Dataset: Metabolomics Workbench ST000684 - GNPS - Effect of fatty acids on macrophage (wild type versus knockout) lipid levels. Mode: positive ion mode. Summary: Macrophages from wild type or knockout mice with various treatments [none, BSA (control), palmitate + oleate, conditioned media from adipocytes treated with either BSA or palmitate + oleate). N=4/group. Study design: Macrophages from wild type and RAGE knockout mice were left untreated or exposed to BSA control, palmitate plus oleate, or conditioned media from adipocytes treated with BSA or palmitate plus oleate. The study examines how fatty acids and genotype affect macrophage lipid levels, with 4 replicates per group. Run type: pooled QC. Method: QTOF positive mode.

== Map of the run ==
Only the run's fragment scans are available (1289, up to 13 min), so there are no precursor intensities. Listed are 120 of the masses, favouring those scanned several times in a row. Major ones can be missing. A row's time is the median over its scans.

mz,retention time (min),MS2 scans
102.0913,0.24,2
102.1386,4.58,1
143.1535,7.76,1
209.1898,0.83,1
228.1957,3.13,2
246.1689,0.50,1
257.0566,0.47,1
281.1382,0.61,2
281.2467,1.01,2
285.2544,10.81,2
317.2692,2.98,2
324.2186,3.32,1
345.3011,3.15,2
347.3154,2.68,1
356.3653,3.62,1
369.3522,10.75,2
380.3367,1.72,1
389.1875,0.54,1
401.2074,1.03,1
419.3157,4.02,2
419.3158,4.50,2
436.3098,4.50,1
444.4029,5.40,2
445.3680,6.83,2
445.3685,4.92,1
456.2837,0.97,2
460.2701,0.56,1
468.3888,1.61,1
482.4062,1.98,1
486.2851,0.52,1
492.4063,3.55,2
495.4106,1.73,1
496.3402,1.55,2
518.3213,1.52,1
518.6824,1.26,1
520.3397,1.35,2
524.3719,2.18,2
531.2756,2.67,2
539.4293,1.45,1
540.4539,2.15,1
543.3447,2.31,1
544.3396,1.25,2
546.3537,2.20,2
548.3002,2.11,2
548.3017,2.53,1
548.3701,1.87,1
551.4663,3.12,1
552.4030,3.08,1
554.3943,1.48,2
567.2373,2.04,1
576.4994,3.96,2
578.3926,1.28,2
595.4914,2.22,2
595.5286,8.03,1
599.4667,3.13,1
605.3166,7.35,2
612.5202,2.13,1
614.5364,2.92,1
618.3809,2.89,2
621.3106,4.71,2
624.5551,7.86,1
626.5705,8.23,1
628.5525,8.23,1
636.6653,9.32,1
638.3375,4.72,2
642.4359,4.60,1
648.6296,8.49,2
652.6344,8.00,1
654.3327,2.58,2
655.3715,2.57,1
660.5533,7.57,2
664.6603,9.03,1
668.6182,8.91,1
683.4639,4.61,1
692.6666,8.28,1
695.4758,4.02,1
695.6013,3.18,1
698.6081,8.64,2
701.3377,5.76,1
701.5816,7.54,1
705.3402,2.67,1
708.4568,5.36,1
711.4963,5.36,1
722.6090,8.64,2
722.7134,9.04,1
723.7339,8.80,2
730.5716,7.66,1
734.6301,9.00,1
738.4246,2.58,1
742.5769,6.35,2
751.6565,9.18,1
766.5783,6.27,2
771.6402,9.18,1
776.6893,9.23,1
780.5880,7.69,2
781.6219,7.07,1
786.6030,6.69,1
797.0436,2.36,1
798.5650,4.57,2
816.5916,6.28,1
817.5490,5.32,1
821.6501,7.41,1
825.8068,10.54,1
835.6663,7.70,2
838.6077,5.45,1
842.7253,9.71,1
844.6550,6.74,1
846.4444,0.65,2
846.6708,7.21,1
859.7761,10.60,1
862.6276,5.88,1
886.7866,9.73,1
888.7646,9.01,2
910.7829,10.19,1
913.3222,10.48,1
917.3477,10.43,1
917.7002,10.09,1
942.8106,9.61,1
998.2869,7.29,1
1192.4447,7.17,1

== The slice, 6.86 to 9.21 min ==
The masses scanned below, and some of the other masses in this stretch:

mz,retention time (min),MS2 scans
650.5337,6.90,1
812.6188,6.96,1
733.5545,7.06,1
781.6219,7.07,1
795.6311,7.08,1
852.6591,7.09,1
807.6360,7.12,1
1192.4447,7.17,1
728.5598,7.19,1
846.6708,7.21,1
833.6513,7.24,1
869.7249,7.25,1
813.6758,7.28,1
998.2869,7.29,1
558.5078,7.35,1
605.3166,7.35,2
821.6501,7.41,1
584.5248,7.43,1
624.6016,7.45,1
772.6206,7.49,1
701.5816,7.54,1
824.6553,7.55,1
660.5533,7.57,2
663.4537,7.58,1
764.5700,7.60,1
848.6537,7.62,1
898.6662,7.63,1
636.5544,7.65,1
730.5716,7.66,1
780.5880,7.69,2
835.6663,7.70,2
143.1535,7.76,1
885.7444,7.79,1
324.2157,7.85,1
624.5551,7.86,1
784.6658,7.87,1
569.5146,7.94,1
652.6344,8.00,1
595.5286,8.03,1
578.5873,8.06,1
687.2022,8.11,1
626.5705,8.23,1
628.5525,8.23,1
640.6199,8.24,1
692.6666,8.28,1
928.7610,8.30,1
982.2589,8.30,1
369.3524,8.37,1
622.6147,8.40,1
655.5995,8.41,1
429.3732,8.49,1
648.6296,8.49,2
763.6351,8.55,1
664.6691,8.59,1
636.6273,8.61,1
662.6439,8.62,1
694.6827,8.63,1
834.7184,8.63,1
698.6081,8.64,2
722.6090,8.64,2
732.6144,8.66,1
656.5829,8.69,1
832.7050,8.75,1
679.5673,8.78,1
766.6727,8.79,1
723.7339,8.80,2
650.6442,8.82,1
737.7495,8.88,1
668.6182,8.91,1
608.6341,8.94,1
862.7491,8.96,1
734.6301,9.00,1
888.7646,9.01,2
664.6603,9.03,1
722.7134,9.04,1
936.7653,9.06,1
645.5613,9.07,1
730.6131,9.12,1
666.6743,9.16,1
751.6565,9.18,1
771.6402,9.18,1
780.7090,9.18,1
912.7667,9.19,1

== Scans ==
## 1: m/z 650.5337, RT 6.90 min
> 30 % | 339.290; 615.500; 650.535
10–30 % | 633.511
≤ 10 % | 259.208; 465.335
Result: Tentative formulas, best first: C39H72NO6+ 0.76. Top candidate: [M+NH4]+ of C39H68O6. If C39H72NO6+: assigned product ions: 633.511 C39H69O6+, 615.500 C39H67O5+, 339.290 C21H39O3+. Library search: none. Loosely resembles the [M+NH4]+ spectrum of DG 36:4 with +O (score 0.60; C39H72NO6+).

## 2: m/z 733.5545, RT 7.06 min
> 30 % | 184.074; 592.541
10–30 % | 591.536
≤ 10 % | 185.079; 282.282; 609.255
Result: Ion formula C40H79NO8P+; adduct and structure open. What was isolated is the M+1 isotope of that ion. Confidence 0.95.

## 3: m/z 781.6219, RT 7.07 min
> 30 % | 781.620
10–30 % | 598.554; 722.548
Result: C43H87N2NaO6P+; most likely C43H87N2O6P as [M+Na]+. No structure assigned. Confidence 0.90.
Peaks: m/z 781.620 C43H87N2NaO6P+ precursor; m/z 722.548 C40H78NNaO6P+ (loss of C3H9N)

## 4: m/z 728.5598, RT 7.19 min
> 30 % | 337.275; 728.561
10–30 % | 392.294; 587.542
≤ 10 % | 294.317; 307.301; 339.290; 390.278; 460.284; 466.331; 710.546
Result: A weak lead: PE O-36:3, C41H78NO7P, [M+H]+. Confidence 0.52.
Peaks: m/z 728.561 C41H79NO7P+ precursor; m/z 710.546 C41H77NO6P+ (loss of H2O); m/z 587.542 C39H71O3+; m/z 460.284 C23H43NO6P+; m/z 339.290 C21H39O3+; m/z 337.275 C21H37O3+

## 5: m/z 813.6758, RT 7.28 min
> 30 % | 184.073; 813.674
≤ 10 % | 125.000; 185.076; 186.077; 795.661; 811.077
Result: A weak lead: SM 42:3;O2, C47H91N2O6P, [M+H]+. What was isolated is the M+2 isotope of that ion. Confidence 0.57.

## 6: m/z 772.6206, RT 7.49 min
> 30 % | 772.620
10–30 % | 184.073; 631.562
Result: C44H87NO7P+; most likely C44H86NO7P as [M+H]+. No structure assigned. Confidence 0.96. Class: Glycerophospholipids.
Peaks: m/z 772.620 C44H87NO7P+ precursor; m/z 631.562 C41H75O4+; m/z 184.073 C5H15NO4P+

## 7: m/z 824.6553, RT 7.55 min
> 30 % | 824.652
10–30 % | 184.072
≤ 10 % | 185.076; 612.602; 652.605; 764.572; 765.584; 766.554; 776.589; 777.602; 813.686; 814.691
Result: C48H91NO7P+; most likely C48H90NO7P as [M+H]+. No structure assigned. Confidence 0.86.
Peaks: m/z 824.652 C48H91NO7P+ precursor; m/z 184.072 C5H15NO4P+

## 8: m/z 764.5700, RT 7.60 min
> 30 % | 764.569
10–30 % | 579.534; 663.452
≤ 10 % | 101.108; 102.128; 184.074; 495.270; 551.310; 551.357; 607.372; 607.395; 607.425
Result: By mass alone: 102.128 C6H16N+, 101.108 C5H13N2+. No confident formula. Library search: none.

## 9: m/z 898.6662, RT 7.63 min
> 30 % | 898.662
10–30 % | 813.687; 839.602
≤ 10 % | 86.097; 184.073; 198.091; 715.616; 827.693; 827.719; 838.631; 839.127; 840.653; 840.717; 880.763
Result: Ion formula probably C54H93NO7P+.

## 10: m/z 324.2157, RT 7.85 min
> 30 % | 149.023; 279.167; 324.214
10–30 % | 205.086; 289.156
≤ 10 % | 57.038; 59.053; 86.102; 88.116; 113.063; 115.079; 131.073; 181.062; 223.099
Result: Ion formula probably C18H30NO4+. This scan alone may not settle the call.

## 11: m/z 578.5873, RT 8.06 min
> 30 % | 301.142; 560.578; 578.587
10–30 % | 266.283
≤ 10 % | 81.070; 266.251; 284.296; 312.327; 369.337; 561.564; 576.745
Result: Ion formula C38H76NO2+; adduct and structure open. Confidence 1.00.
Peaks: m/z 578.587 C38H76NO2+ precursor; m/z 560.578 C38H74NO+ (loss of H2O); m/z 312.327 C20H42NO+; m/z 284.296 C18H38NO+; m/z 266.283 C18H36N+

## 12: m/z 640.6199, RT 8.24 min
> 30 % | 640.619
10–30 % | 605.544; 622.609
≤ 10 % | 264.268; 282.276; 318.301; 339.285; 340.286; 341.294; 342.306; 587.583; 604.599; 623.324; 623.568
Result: Precursor loses H2O to 622.609, 2 H2O to 604.599. No confident formula. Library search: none.

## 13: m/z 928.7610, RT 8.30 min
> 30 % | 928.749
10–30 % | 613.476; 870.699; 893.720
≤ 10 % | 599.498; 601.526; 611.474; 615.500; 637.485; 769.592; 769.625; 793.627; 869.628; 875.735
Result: Ion formula probably C57H102NO8+. The call may need more than this one scan.

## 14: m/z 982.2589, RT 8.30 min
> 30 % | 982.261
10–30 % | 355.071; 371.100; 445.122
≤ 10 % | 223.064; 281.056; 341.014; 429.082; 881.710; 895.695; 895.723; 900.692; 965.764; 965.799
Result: Reads as siloxane background ion. This scan alone may not settle the call. Confidence 0.93.

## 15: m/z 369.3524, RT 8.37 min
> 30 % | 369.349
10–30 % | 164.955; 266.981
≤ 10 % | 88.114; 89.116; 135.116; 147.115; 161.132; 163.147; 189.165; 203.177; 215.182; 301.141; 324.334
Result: Ion formula probably C27H45+. The call may need more than this one scan.

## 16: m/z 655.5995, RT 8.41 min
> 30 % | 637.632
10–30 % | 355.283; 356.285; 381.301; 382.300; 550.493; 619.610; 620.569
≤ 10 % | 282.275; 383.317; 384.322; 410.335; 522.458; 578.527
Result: Ion formula C39H79N2O5+; adduct and structure open. Another ion of the same compound would help confirm this.

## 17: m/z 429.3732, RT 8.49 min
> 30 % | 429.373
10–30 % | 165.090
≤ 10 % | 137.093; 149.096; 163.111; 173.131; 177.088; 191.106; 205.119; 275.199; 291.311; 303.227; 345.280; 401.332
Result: Ion formula C29H49O2+; adduct and structure open.

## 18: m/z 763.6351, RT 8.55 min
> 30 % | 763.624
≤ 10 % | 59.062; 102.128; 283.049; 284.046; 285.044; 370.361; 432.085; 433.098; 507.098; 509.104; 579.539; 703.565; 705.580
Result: By mass alone: 102.128 C6H16N+. No confident formula. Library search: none.

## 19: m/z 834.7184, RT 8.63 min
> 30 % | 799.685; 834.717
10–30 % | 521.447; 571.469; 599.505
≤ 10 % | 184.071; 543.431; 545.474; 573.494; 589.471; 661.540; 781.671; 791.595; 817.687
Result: Ion formula probably C51H96NO7+.
Peaks: m/z 834.717 C51H96NO7+ precursor; m/z 817.687 C51H93O7+ (loss of NH3); m/z 799.685 C51H91O6+ (loss of H2O + NH3); m/z 781.671 C51H89O5+ (loss of 2 H2O + NH3); m/z 661.540 C41H73O6+; m/z 545.474 C32H65O6+

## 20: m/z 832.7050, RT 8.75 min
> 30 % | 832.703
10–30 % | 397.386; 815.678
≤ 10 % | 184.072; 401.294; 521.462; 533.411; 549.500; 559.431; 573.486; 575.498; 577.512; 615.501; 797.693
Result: Precursor loses NH3 to 815.678. No confident formula. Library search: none.

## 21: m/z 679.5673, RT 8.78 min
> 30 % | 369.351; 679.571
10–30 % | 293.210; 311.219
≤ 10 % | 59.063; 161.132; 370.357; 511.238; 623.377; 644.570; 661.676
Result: Ion formula probably C45H75O4+. This scan alone may not settle the call. Confidence 0.83.
Peaks: m/z 679.571 C45H75O4+ precursor; m/z 369.351 C27H45+; m/z 293.210 C18H29O3+

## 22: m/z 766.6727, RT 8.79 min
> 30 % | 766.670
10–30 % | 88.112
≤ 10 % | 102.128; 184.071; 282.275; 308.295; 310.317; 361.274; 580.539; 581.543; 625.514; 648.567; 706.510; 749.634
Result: By mass alone: 102.128 C6H16N+, 88.112 C5H14N+. No confident formula. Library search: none.

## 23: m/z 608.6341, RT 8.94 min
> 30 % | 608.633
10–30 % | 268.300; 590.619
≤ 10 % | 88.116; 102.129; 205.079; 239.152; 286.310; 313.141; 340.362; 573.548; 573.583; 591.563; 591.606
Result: Precursor loses NH3 to 591.606. Tentative formulas, best first: C40H82NO2+ 0.91. If C40H82NO2+: fragment formulas: 591.606 C40H79O2+, 590.619 C40H80NO+, 286.310 C18H40NO+, 268.300 C18H38N+. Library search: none.

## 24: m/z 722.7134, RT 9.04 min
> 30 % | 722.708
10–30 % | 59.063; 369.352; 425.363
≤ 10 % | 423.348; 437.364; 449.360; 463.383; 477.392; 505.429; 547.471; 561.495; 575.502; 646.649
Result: No confident formula. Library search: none.

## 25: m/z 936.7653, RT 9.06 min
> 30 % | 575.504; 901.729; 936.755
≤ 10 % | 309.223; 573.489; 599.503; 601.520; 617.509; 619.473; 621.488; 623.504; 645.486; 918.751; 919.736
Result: Ion formula probably C59H102NO7+.
Peaks: m/z 936.755 C59H102NO7+ precursor; m/z 919.736 C59H99O7+ (loss of NH3); m/z 901.729 C59H97O6+ (loss of H2O + NH3); m/z 621.488 C41H65O4+; m/z 619.473 C41H63O4+; m/z 601.520 C39H69O4+; m/z 599.503 C39H67O4+; m/z 575.504 C37H67O4+; m/z 573.489 C37H65O4+; m/z 309.223 C22H29O+

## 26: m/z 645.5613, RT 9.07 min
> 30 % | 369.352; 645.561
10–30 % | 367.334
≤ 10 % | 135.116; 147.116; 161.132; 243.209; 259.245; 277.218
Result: A weak lead: CE 18:4, C45H72O2, [M+H]+. Confidence 0.60.
Peaks: m/z 645.561 C45H73O2+ precursor; m/z 369.352 C27H45+; m/z 367.334 C27H43+; m/z 277.218 C18H29O2+

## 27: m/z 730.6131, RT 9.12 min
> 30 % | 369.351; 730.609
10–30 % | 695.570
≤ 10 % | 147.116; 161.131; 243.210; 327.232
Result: Likely the lipid CE 22:6;O (C49H76O3, [M+NH4]+). Confidence 0.85.
Peaks: m/z 730.609 C49H80NO3+ precursor; m/z 369.351 C27H45+

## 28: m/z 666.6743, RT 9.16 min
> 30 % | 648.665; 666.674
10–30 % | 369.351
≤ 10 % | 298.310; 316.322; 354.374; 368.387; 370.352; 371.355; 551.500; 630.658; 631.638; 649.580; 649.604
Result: Precursor loses H2O to 648.665. Tentative formulas, best first: C43H88NO3+ 0.95. Top candidate: [M+H]+ of C43H87NO3. If C43H88NO3+: assigned product ions: 648.665 C43H86NO2+, 630.658 C43H84NO+, 368.387 C24H50NO+, 298.310 C19H40NO+. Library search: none.

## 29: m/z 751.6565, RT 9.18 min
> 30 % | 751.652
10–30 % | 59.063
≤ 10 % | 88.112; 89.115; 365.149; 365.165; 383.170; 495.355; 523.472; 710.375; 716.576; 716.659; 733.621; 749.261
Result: Ion formula C45H87N2O6+; adduct and structure open. Another ion of the same compound would help confirm this.

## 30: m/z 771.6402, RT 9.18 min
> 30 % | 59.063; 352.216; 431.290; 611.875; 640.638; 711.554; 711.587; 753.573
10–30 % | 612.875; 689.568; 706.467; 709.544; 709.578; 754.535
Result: Ion formula C51H83N2O3+; adduct and structure open. Another ion of the same compound would help confirm this.

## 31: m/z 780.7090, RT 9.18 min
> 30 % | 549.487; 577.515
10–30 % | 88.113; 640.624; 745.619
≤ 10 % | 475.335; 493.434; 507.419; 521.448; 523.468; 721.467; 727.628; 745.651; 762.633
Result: Ion formula probably C48H94NO6+.
Peaks: m/z 640.624 C40H82NO4+; m/z 577.515 C37H69O4+; m/z 549.487 C35H65O4+

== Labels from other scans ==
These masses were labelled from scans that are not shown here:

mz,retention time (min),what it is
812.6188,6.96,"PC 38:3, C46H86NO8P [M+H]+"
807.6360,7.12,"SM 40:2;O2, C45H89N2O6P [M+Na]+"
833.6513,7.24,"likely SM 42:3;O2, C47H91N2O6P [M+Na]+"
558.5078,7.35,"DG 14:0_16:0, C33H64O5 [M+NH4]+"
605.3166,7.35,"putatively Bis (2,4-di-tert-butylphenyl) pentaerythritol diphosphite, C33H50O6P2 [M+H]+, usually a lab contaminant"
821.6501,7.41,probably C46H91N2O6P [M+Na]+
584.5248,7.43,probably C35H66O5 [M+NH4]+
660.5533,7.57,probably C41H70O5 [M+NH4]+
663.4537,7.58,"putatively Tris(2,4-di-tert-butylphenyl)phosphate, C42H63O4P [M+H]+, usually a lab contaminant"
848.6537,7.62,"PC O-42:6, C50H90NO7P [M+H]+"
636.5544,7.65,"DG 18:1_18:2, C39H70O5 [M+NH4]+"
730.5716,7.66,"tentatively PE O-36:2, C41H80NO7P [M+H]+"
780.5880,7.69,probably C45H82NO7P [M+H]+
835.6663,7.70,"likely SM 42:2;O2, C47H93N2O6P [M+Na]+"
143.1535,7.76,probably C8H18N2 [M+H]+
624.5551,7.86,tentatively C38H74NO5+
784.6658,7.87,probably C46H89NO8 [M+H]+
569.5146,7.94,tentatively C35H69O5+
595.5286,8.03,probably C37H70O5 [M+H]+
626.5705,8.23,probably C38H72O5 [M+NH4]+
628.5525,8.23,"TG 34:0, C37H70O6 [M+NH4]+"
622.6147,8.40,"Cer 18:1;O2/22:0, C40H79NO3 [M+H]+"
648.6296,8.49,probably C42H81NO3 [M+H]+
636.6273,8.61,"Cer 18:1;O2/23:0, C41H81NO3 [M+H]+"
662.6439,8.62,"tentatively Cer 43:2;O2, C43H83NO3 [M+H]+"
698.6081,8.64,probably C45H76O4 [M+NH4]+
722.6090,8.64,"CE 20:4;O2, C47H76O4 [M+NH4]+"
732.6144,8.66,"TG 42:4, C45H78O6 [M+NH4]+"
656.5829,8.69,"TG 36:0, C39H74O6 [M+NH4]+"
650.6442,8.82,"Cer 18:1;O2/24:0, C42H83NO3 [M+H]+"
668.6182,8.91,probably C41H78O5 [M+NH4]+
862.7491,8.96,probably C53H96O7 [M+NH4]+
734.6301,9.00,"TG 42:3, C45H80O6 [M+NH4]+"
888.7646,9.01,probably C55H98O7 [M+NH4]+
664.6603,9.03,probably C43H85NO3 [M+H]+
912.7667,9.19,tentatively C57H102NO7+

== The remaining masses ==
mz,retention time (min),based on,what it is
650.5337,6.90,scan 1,unknown
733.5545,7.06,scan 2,perhaps an isotope peak of C40H79NO8P+
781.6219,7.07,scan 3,probably C43H87N2O6P [M+Na]+
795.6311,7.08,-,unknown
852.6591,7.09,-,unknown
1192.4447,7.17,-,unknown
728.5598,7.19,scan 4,"tentatively PE O-36:3, C41H78NO7P [M+H]+"
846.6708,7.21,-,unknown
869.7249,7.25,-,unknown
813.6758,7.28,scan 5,perhaps an isotope peak of C47H92N2O6P+
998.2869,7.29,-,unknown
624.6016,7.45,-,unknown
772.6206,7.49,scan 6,probably C44H86NO7P [M+H]+
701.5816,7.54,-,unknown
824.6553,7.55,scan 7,probably C48H90NO7P [M+H]+
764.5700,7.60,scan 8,unknown
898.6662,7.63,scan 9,tentatively C54H93NO7P+
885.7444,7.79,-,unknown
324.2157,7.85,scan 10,tentatively C18H30NO4+
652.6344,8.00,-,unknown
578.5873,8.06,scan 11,C38H76NO2+
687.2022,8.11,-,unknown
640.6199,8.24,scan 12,unknown
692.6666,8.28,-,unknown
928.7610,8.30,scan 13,tentatively C57H102NO8+
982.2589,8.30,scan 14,probably a siloxane background ion
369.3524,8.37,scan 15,tentatively C27H45+
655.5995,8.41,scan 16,probably C39H79N2O5+
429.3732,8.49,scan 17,probably C29H49O2+
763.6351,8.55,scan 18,unknown
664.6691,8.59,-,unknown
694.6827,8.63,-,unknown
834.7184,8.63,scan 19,tentatively C51H96NO7+
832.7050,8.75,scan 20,unknown
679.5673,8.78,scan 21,tentatively C45H75O4+
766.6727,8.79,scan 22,unknown
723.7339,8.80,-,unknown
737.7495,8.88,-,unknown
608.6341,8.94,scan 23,unknown
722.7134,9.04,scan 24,unknown
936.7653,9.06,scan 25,tentatively C59H102NO7+
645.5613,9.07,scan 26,"tentatively CE 18:4, C45H72O2 [M+H]+"
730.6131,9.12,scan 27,"likely CE 22:6;O, C49H76O3 [M+NH4]+"
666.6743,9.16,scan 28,unknown
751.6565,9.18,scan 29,probably C45H87N2O6+
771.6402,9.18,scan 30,probably C51H83N2O3+
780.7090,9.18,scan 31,tentatively C48H94NO6+